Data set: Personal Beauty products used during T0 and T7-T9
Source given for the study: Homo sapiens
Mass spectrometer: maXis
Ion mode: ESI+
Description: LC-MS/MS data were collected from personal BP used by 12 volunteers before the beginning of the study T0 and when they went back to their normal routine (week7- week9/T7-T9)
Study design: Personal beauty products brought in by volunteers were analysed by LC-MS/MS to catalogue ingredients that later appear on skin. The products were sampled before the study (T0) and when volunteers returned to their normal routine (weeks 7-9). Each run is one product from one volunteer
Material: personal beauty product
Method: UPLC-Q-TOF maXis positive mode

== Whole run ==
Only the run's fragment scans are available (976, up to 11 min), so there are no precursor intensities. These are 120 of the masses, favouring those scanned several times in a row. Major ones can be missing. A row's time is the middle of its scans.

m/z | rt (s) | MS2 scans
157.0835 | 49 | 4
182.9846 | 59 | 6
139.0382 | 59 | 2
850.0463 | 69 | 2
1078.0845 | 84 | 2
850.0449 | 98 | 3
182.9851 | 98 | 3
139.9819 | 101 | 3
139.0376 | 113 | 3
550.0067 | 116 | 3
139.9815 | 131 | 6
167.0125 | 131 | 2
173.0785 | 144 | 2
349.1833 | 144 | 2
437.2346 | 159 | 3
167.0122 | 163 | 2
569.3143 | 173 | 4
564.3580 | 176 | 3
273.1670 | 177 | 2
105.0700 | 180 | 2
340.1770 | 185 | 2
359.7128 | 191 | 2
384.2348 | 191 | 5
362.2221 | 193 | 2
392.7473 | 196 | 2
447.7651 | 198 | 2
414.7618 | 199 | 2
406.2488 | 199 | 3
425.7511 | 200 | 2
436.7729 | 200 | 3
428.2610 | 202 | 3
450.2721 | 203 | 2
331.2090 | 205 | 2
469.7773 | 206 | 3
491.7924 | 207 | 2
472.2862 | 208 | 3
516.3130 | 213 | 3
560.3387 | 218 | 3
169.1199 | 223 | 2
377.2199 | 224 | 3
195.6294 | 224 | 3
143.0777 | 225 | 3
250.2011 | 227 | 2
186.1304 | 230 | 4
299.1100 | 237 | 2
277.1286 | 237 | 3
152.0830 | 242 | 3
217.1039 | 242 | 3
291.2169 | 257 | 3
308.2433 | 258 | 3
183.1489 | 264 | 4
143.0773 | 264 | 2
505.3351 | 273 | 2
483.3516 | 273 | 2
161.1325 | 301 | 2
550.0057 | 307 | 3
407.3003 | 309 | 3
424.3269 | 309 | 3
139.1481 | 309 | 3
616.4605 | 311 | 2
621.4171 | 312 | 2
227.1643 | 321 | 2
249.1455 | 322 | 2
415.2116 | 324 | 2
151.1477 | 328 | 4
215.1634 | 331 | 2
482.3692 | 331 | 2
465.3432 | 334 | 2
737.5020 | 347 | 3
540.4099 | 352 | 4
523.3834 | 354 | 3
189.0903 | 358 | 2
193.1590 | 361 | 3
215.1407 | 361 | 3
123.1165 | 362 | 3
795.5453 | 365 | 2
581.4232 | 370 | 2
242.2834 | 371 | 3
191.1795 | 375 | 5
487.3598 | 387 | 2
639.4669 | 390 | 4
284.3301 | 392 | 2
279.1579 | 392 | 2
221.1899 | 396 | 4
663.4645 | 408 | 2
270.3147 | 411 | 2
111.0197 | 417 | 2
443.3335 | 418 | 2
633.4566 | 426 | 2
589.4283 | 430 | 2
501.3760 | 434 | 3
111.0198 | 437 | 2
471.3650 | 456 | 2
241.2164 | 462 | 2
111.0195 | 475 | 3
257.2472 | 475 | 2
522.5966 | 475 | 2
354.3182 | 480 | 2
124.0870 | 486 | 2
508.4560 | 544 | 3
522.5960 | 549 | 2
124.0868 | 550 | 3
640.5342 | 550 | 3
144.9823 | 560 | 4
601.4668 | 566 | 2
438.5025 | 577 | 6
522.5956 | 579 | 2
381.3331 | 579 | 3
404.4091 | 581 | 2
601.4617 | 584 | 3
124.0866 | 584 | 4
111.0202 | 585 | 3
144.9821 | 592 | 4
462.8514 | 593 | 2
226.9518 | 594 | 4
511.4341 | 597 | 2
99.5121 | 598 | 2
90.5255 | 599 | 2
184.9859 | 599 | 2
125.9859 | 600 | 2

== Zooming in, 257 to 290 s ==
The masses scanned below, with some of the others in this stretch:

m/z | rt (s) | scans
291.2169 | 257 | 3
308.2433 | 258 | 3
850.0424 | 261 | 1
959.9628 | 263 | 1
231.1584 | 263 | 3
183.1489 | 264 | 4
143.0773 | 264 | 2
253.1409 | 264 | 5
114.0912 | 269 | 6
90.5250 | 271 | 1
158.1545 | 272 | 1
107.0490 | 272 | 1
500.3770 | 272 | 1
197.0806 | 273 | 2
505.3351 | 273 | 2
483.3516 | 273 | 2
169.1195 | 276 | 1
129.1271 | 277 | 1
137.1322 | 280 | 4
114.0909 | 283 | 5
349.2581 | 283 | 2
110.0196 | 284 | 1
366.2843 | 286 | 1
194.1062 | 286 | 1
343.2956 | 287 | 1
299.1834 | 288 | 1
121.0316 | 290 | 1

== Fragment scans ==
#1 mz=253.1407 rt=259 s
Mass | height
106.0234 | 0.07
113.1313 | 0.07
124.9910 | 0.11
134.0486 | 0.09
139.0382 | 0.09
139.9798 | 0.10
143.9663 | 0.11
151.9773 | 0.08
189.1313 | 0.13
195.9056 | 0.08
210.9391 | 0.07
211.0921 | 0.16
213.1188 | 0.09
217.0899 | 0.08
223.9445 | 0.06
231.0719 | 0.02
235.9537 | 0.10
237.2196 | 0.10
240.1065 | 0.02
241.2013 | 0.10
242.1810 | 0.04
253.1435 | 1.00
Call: Losses from the precursor: C3H6 to 211.0921. By mass alone: 113.1313 C8H17+. No formula scored well. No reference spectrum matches.

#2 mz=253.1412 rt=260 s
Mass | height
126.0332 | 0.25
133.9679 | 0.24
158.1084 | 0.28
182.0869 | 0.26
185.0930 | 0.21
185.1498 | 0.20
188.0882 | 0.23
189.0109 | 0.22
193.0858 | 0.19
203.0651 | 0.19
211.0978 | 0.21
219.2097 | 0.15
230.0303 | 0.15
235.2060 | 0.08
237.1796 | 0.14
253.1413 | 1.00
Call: Ion formula probably C12H22NaO4+. Another ion of the same compound would help confirm this. Much of the strong signal is not assigned to this ion.

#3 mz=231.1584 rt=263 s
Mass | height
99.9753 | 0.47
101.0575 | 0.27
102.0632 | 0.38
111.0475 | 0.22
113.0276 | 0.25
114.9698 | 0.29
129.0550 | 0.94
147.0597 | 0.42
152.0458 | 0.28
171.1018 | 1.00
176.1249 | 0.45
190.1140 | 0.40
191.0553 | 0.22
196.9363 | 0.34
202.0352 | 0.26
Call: Tentatively Diisopropyl adipate, CC(C)OC(=O)CCCCC(=O)OC(C)C or a related isomer (C12H22O4, [M+H]+). Much of the strong signal is not assigned to this ion.

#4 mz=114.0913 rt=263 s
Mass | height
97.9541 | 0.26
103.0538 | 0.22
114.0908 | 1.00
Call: Composition C6H12NO+; not identified further. This scan alone may not settle the call.

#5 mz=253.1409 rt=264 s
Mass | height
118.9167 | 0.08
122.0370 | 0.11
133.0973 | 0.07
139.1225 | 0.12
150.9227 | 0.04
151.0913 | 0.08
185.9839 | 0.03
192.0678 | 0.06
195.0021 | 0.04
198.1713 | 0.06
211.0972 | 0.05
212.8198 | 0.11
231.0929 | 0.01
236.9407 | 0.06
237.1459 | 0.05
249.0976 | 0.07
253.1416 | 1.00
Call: Ion formula probably C12H22NaO4+. Another ion of the same compound would help confirm this.

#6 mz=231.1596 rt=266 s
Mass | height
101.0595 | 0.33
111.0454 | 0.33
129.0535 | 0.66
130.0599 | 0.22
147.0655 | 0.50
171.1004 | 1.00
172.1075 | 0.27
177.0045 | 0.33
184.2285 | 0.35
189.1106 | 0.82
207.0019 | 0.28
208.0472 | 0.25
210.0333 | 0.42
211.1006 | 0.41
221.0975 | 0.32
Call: Tentatively Diisopropyl adipate, CC(C)OC(=O)CCCCC(=O)OC(C)C or a related isomer (C12H22O4, [M+H]+). Likely class: Fatty Acyls.
Peak assignments: m/z 101.0595 C5H9O2+; m/z 129.0535 C6H9O3+; m/z 147.0655 C6H11O4+ (loss of C6H12); m/z 171.1004 C9H15O3+ (loss of C3H8O); m/z 189.1106 C9H17O4+ (loss of C3H6)
Ranked candidates for C12H22O4 [M+H]+: Diisopropyl adipate, CC(C)OC(=O)CCCCC(=O)OC(C)C: 0.39; not listed: 0.61

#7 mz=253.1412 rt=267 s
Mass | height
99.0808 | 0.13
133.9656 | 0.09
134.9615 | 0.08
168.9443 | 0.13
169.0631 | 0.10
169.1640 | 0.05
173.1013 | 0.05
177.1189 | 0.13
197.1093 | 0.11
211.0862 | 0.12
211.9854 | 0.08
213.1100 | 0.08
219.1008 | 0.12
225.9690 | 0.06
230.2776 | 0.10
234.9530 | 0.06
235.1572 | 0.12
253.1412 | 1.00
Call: Ion formula probably C12H22NaO4+. Another ion of the same compound would help confirm this.

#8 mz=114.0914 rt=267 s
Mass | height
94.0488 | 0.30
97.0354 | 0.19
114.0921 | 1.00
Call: Ion formula probably C6H12NO+. This scan alone may not settle the call.

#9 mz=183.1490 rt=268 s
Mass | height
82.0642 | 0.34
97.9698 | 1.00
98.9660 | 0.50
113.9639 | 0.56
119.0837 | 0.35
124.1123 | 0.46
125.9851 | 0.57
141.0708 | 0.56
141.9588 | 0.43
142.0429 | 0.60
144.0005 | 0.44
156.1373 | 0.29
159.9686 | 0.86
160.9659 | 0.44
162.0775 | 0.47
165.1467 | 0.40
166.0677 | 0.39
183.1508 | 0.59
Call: Ion formula probably C10H19N2O+. The call may need more than this one scan. Much of the strong signal is not assigned to this ion.

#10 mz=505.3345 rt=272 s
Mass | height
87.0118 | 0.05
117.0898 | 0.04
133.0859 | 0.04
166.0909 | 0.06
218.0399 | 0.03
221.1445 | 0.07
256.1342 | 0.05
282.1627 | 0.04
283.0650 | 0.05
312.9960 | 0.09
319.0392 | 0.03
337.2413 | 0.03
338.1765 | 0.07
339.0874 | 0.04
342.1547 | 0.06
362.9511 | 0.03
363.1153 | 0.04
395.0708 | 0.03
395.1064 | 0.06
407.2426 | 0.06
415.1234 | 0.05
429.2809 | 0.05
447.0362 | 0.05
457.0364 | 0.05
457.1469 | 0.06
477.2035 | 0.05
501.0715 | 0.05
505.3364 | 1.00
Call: Ion formula probably C24H50NaO9+. Another ion of the same compound would help confirm this.

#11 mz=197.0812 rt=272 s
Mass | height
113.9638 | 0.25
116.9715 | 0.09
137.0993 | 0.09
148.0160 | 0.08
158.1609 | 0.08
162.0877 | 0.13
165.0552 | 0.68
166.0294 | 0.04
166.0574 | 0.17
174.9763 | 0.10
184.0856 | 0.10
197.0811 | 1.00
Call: Ion formula probably C10H13O4+.

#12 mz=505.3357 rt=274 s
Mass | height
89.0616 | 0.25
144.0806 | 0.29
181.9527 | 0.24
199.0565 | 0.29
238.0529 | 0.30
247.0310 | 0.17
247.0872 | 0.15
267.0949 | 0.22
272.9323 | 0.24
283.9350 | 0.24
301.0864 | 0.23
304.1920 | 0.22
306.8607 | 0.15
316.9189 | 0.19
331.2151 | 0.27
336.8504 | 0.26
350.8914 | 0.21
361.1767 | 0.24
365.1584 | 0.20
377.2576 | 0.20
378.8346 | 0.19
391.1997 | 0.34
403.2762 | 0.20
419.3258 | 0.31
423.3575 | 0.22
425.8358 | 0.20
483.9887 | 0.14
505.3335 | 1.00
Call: Ion formula probably C24H50NaO9+. Another ion of the same compound would help confirm this. Much of the strong signal is not assigned to this ion.

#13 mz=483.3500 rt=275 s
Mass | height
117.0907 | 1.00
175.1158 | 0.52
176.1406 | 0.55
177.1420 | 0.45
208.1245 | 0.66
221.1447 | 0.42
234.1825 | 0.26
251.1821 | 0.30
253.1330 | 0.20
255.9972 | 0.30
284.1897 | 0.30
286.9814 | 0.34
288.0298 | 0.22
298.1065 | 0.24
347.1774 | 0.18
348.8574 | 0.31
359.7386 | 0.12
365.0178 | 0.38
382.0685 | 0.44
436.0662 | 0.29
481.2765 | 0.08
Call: Ion formula probably C24H51O9+. This scan alone may not settle the call. Much of the strong signal is not assigned to this ion.

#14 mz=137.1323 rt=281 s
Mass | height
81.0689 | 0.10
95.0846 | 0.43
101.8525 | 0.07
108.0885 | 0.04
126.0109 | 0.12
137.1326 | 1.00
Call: Composition C10H17+; not identified further.
Peak assignments: m/z 81.0689 C6H9+ (loss of C4H8); m/z 95.0846 C7H11+ (loss of C3H6); m/z 137.1326 C10H17+ (precursor)

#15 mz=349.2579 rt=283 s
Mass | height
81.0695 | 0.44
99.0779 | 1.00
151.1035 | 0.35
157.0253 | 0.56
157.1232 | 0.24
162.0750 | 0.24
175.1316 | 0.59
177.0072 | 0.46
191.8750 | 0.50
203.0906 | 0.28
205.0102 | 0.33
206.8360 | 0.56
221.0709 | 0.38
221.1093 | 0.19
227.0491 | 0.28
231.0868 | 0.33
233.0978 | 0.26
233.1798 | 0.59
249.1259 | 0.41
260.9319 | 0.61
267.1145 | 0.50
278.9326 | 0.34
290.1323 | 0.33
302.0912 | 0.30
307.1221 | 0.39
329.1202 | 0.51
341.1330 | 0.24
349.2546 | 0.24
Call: Composition C18H37O6+; not identified further. This scan alone may not settle the call. Much of the strong signal is not assigned to this ion.

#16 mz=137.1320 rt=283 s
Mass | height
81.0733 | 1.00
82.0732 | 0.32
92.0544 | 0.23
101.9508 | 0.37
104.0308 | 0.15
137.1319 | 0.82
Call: Ion formula probably C10H17+. Much of the strong signal is not assigned to this ion.

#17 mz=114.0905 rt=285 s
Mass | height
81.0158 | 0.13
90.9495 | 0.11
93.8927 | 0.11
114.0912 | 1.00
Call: Ion formula probably C6H12NO+. This scan alone may not settle the call.

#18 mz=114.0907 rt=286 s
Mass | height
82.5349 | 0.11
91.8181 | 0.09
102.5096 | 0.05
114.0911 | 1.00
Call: Ion formula probably C6H12NO+. This scan alone may not settle the call.

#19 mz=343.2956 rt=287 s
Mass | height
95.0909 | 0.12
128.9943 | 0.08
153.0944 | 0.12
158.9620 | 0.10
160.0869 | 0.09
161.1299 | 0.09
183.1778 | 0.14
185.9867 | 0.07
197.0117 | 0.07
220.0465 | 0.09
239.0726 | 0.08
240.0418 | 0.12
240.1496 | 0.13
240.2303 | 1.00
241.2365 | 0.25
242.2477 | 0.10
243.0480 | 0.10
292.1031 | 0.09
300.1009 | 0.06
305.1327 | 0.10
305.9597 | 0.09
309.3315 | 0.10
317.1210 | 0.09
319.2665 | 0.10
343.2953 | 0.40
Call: Composition C19H39N2O3+; not identified further. Likely class: Carboxylic acids and derivatives.
Peak assignments: m/z 240.2303 C15H30NO+; m/z 242.2477 C15H32NO+; m/z 343.2953 C19H39N2O3+ (precursor)

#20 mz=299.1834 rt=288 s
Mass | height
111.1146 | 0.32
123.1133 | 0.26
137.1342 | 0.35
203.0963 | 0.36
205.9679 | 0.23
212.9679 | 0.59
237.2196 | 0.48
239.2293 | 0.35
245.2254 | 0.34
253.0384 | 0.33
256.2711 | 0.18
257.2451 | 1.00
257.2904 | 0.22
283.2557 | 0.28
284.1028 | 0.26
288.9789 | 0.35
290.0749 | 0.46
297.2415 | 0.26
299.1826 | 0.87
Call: Ion formula probably C14H28NaO5+. Another ion of the same compound would help confirm this. Much of the strong signal is not assigned to this ion.

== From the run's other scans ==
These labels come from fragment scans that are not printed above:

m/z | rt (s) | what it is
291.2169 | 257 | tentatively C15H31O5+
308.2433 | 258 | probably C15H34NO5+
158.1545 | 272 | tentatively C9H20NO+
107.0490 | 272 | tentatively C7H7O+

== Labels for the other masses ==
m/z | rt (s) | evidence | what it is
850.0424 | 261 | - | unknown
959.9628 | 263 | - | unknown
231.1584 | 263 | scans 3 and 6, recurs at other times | tentatively Diisopropyl adipate or an isomer, C12H22O4 [M+H]+ (the spectrum may be mixed), usually a lab contaminant (perhaps background, or a peak's tail)
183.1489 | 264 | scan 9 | tentatively C10H19N2O+ (the spectrum may be mixed)
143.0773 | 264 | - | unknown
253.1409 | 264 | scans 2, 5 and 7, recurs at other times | tentatively C12H22NaO4+ (the spectrum may be mixed) (perhaps background, or a peak's tail)
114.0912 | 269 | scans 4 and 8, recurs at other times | probably C6H12NO+ (perhaps background, or a peak's tail)
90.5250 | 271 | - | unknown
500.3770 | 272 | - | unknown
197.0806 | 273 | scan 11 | tentatively C10H13O4+
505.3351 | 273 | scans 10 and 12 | tentatively C24H50NaO9+
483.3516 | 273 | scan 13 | tentatively C24H51O9+ (the spectrum may be mixed)
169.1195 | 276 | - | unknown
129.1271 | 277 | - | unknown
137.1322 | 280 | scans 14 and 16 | C10H17+
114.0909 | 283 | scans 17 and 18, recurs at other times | tentatively C6H12NO+ (perhaps background, or a peak's tail)
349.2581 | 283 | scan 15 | probably C18H37O6+ (the spectrum may be mixed)
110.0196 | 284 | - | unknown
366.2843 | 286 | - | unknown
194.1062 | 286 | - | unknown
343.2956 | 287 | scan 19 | C19H39N2O3+
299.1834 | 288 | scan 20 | tentatively C14H28NaO5+ (the spectrum may be mixed)
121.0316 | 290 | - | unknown